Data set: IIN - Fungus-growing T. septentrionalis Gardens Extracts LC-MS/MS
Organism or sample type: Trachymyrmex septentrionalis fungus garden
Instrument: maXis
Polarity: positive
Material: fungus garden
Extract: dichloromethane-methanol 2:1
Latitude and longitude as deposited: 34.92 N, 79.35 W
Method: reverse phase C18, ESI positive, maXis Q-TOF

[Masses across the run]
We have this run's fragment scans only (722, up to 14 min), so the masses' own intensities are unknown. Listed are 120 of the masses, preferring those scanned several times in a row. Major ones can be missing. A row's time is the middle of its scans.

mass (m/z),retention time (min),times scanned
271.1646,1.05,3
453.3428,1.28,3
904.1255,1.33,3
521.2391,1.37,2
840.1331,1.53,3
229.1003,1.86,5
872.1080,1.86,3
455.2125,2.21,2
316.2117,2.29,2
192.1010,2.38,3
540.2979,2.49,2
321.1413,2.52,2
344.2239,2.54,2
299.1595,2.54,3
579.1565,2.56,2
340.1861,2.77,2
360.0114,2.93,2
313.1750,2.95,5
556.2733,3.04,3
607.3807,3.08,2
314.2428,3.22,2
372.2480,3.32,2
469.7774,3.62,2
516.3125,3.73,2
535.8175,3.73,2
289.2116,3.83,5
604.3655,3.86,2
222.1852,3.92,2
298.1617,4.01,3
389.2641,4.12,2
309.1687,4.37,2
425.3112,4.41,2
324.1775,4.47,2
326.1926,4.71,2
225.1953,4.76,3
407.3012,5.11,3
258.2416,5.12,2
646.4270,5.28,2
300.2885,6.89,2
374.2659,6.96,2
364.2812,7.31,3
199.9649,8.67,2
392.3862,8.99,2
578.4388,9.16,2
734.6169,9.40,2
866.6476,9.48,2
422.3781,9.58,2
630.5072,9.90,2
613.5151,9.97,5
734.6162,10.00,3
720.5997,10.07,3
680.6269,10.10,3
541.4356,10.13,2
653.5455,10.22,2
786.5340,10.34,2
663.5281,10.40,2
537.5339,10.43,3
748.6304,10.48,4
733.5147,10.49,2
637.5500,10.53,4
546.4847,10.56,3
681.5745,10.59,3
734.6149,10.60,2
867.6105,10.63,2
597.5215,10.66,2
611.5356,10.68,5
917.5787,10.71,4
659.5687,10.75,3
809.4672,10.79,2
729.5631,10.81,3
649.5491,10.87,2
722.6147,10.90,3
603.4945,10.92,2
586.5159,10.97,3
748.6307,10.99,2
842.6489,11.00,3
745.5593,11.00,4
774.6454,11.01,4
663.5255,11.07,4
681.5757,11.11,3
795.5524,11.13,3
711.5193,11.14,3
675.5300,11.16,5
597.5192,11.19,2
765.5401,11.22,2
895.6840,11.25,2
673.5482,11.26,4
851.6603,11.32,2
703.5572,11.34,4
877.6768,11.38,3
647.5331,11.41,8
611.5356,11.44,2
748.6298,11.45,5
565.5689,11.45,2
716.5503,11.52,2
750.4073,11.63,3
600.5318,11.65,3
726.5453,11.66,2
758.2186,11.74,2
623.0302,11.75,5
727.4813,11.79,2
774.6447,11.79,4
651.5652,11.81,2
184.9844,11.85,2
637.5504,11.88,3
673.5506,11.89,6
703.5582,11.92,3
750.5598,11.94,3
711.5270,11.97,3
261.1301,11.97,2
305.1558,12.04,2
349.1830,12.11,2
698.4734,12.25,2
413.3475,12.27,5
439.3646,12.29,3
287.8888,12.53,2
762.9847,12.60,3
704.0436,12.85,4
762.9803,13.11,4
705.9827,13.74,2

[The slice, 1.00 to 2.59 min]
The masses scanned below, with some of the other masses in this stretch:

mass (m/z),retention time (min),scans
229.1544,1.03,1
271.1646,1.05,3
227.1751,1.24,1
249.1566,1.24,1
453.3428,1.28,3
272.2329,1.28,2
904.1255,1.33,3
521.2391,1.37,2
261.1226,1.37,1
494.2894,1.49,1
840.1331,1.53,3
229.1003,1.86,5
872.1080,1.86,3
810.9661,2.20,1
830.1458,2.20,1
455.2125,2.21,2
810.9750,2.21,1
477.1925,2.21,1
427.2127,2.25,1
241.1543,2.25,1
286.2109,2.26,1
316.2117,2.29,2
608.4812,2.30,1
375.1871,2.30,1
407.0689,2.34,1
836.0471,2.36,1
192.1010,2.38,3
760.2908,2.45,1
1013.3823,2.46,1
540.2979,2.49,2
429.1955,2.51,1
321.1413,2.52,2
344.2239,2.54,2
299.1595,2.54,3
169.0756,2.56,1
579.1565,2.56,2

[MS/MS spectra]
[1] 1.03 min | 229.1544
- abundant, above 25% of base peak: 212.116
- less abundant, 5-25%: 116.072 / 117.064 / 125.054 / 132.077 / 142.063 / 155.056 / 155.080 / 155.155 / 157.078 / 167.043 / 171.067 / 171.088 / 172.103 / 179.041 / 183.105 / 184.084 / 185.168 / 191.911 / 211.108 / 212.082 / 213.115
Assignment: Best ion formula, uncertain: C11H21N2O3+. The call may need more than this one scan.

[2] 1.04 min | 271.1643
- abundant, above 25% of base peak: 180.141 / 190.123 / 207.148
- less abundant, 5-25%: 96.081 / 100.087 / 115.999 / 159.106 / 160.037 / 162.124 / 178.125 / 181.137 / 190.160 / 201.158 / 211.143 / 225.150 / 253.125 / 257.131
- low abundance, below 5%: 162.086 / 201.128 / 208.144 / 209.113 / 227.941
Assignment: Neutral losses: C2H4O2 to 211.143, CH2O2 + H2O to 207.148. Small ions: 96.081 C6H10N+.

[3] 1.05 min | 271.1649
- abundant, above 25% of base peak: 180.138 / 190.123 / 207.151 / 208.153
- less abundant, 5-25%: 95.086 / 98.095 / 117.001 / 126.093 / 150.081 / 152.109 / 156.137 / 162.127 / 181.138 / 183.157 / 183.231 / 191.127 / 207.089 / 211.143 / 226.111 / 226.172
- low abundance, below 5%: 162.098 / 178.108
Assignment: Neutral losses: C2H4O2 to 211.143. Small ions: 95.086 C7H11+.

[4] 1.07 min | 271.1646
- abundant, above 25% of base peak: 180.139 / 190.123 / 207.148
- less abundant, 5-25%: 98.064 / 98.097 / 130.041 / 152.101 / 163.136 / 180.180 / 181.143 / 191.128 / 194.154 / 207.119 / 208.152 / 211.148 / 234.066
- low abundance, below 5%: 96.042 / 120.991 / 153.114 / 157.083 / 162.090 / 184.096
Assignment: Neutral losses: CH2O2 + H2O to 207.148. Small ions: 98.097 C6H12N+. Formula candidates: C13H23N2O4+, score 0.27.

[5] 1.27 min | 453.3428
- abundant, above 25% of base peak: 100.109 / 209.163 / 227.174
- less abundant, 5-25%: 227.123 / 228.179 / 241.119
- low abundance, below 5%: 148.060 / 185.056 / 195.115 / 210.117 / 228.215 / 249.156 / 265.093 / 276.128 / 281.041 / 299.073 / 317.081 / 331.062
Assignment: Best ion formula, uncertain: C24H45N4O4+. The call may need more than this one scan.
Peak assignments:
- 148.060 C5H10NO4+
- 185.056 C7H9N2O4+
- 209.163 C12H21N2O+
- 227.174 C12H23N2O2+
- 241.119 C11H17N2O4+

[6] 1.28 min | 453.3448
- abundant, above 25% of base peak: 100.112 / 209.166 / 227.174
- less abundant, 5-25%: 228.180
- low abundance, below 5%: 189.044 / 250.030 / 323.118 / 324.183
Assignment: The ion at 227.174 would be the monomer if this is a proton-bound dimer. Small ions: 100.112 C6H14N+. Formula candidates: C29H45N2O2+, score 0.08.

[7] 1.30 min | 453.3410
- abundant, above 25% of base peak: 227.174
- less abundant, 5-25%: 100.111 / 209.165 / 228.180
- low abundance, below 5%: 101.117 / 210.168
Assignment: The ion is C24H45N4O4+.
Peak assignments:
- 100.111 C6H14N+
- 209.165 C12H21N2O+
- 227.174 C12H23N2O2+

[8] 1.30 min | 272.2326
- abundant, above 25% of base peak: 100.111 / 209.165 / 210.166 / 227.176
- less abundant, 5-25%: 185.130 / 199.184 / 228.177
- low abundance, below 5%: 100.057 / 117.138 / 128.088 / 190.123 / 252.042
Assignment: Neutral losses: C2H7N to 227.176. Small ions: 100.111 C6H14N+. Formula candidates: C14H30N3O2+, score 0.26.

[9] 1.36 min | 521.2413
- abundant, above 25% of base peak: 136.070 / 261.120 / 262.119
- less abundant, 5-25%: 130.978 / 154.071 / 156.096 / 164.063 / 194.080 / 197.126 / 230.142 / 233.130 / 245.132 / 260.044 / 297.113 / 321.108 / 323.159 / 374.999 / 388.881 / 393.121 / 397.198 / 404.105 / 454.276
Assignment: Best ion formula, uncertain: C28H33N4O6+. A better scan would help confirm this.
Peak assignments:
- 154.071 C4H12NO5+
- 194.080 C10H12NO3+
- 197.126 C5H17N4O4+
- 233.130 C13H17N2O2+
- 245.132 C19H17+
- 261.120 C9H17N4O5+
- 262.119 C13H16N3O3+
- 321.108 C15H17N2O6+
- 323.159 C16H23N2O5+
- 397.198 C24H29O5+

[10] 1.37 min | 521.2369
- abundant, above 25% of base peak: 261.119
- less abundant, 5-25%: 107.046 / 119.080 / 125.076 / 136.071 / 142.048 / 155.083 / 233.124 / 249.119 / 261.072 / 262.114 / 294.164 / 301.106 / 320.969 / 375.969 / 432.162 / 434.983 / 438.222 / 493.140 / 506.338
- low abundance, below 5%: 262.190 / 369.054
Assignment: The ion is C28H33N4O6+. A better scan would help confirm this.
Peak assignments:
- 107.046 C2H7N2O3+
- 119.080 C4H11N2O2+
- 136.071 C3H10N3O3+
- 233.124 C8H17N4O4+
- 249.119 C8H17N4O5+
- 261.119 C9H17N4O5+
- 294.164 C11H24N3O6+

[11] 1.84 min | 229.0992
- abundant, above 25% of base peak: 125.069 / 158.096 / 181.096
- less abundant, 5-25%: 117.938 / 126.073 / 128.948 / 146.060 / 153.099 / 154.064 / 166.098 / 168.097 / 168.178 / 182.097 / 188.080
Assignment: The ion is C10H17N2O2S+. A better scan would help confirm this. Some main peaks are unassigned, so the spectrum may be mixed.

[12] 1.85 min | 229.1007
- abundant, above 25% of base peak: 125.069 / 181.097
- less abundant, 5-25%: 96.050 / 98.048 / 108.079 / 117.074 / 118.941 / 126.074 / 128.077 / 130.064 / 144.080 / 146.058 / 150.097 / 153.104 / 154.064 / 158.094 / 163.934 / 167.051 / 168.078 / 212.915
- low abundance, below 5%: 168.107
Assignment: The ion is C10H17N2O2S+. A better scan would help confirm this. Some main peaks are unassigned, so the spectrum may be mixed.

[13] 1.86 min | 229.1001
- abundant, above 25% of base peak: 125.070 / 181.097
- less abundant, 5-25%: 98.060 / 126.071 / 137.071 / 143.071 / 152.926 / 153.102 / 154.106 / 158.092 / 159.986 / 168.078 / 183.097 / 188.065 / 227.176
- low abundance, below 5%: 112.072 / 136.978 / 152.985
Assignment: Best ion formula, uncertain: C10H17N2O2S+. The call may need more than this one scan.
Chance of each structure for C10H16N2O2S [M+H]+:
- cyclo(methionylpropyl), CSCCC1NC(=O)C2CCCN2C1=O (26%)
- none of these (74%)
Peak assignments:
- 98.060 C5H8NO+
- 125.070 C6H9N2O+
- 137.071 C7H9N2O+
- 153.102 C8H13N2O+
- 181.097 C9H13N2O2+

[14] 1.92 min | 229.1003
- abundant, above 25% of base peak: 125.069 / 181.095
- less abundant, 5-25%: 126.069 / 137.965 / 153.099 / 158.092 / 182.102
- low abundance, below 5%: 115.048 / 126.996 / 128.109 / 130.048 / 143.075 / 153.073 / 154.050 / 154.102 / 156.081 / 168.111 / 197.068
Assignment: Best ion formula, uncertain: C10H17N2O2S+. The call may need more than this one scan. Some main peaks are unassigned, so the spectrum may be mixed.

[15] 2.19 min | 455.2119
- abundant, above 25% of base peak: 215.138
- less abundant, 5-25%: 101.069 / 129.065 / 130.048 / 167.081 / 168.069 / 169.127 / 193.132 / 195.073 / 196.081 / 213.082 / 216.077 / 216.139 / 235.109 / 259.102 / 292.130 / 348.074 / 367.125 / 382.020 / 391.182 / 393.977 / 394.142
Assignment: C20H31N4O8+; most likely C20H30N4O8 as [M+H]+. No structure assigned. Likely class: Polypeptides. A better scan would help confirm this.
Chance of each structure for C20H30N4O8 [M+H]+:
- CC(C)C(NC(=O)C1CCCN1C(=O)C(CCC(=O)O)NC(=O)C1CCC(=O)N1)C(=O)O (in silico) (20%)
- none of these (80%)
Peak assignments:
- 129.065 C5H9N2O2+
- 167.081 C8H11N2O2+
- 193.132 C11H17N2O+
- 195.073 C4H11N4O5+
- 196.081 C6H14NO6+
- 213.082 C4H13N4O6+
- 215.138 C10H19N2O3+
- 216.077 C11H10N3O2+
- 216.139 C14H18NO+
- 235.109 C12H15N2O3+
- 259.102 C9H15N4O5+
- 292.130 C14H18N3O4+
- 367.125 C15H19N4O7+
- 391.182 C15H27N4O8+

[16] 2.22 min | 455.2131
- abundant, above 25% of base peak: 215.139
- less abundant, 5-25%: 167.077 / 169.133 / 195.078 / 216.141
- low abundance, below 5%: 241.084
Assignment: The ion is C20H31N4O8+. Likely class: Polypeptides.
Peak assignments:
- 169.133 C9H17N2O+
- 215.139 C10H19N2O3+

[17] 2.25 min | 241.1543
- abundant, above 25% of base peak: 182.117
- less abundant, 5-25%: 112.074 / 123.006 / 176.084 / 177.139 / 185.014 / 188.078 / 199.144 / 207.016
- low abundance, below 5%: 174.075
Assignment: C12H21N2O3+; most likely C12H20N2O3 as [M+H]+. No structure assigned.
Peak assignments:
- 177.139 C11H17N2+
- 182.117 C10H16NO2+
- 199.144 C10H19N2O2+

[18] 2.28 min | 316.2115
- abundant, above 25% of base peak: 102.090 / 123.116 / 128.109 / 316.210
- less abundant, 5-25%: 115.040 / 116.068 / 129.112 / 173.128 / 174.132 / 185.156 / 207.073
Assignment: C16H30NO5+; most likely C16H29NO5 as [M+H]+. No structure assigned. A better scan would help confirm this.
Chance of each structure for C16H29NO5 [M+H]+:
- COC(=O)CCC(=O)OCCN1C(C)(C)CC(O)CC1(C)C (17%)
- COC(=O)CCC(=O)OC1CC(C)(C)N(CCO)C(C)(C)C1 (in silico) (4%)
- none of these (79%)
Peak assignments:
- 102.090 C5H12NO+
- 115.040 C5H7O3+
- 123.116 C9H15+
- 316.210 precursor

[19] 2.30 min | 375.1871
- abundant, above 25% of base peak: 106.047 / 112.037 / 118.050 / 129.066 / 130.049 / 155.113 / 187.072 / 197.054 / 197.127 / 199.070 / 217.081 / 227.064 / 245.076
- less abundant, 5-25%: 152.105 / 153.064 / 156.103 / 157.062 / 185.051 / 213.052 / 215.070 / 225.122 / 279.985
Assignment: Small ions: 118.050 C4H8NO3+.

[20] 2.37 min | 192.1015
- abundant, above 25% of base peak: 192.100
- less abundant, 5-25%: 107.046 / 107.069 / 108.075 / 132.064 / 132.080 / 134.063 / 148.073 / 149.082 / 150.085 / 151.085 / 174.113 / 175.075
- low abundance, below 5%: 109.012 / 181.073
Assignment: Best ion formula, uncertain: C11H14NO2+.

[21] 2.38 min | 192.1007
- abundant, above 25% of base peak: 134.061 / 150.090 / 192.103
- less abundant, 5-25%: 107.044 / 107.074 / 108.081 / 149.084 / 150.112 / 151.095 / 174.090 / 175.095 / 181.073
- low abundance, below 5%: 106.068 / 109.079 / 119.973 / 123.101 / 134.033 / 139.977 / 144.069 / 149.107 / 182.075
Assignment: The ion is C11H14NO2+. Likely class: Pyridines and derivatives. A better scan would help confirm this.
Peak assignments:
- 108.081 C7H10N+
- 134.061 C8H8NO+
- 150.090 C9H12NO+
- 174.090 C11H12NO+
- 192.103 precursor

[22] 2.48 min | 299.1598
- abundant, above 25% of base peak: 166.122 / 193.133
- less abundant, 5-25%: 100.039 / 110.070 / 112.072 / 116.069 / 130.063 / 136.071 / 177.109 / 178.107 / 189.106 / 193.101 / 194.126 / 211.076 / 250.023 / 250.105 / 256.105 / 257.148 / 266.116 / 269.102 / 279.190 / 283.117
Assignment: Formula candidates: C14H23N2O5+, score 0.27.

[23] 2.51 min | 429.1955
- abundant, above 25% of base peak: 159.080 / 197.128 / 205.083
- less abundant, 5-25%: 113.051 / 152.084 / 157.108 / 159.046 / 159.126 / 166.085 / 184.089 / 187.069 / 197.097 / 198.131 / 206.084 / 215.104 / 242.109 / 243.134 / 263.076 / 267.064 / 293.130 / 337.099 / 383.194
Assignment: Not annotated.

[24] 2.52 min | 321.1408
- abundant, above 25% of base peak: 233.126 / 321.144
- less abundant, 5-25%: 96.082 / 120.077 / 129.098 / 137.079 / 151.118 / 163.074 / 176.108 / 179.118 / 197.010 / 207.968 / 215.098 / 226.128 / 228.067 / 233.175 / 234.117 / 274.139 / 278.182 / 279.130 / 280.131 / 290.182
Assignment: Neutral losses: C2H2O to 279.130. Small ions: 96.082 C6H10N+.

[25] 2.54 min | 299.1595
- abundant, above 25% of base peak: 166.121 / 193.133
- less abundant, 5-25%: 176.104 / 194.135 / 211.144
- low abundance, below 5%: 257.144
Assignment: Formula candidates: C14H23N2O5+, score 0.62. Top candidate: [M+H]+ of C14H22N2O5. Assuming C14H23N2O5+: fragments: 211.144 C11H19N2O2+, 193.133 C11H17N2O+, 166.121 C10H16NO+.

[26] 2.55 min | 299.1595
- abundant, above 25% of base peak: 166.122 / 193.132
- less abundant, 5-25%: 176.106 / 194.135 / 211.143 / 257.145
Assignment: Ion C14H23N2O5+; neutral C14H22N2O5, RDBE 5; structure open.
Peak assignments:
- 166.122 C10H16NO+
- 176.106 C11H14NO+
- 193.132 C11H17N2O+
- 211.143 C11H19N2O2+

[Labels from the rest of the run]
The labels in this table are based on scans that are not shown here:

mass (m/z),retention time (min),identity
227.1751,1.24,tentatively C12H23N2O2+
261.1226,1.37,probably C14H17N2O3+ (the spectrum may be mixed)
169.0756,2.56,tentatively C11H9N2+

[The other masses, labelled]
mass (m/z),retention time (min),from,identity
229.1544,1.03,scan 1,tentatively C11H21N2O3+
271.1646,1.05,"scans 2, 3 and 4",unknown
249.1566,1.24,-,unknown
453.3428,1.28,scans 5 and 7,tentatively C24H45N4O4+
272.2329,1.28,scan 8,unknown
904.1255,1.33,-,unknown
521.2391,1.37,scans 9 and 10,tentatively C28H33N4O6+
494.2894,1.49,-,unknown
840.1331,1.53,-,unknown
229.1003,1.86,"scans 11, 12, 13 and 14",probably C10H17N2O2S+ (the spectrum may be mixed)
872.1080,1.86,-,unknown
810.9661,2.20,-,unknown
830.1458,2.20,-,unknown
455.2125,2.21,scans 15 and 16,probably C20H30N4O8 [M+H]+
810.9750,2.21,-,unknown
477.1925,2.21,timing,probably [M+Na]+ of the molecule that gives 455.2125 (C20H30N4O8)
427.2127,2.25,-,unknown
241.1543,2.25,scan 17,probably C12H20N2O3 [M+H]+
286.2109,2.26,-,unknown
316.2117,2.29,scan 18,probably C16H29NO5 [M+H]+
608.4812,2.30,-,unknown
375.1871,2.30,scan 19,unknown
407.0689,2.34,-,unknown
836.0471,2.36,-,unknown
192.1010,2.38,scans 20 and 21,tentatively C11H14NO2+
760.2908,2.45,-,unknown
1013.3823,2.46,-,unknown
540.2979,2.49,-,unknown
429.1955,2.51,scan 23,unknown
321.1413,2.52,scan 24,unknown
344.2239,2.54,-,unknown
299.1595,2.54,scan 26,C14H23N2O5+
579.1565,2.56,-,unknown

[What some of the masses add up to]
- At 2.21 min, 2 masses probably come from one molecule, C20H30N4O8: 455.2125 [M+H]+ and 477.1925 [M+Na]+.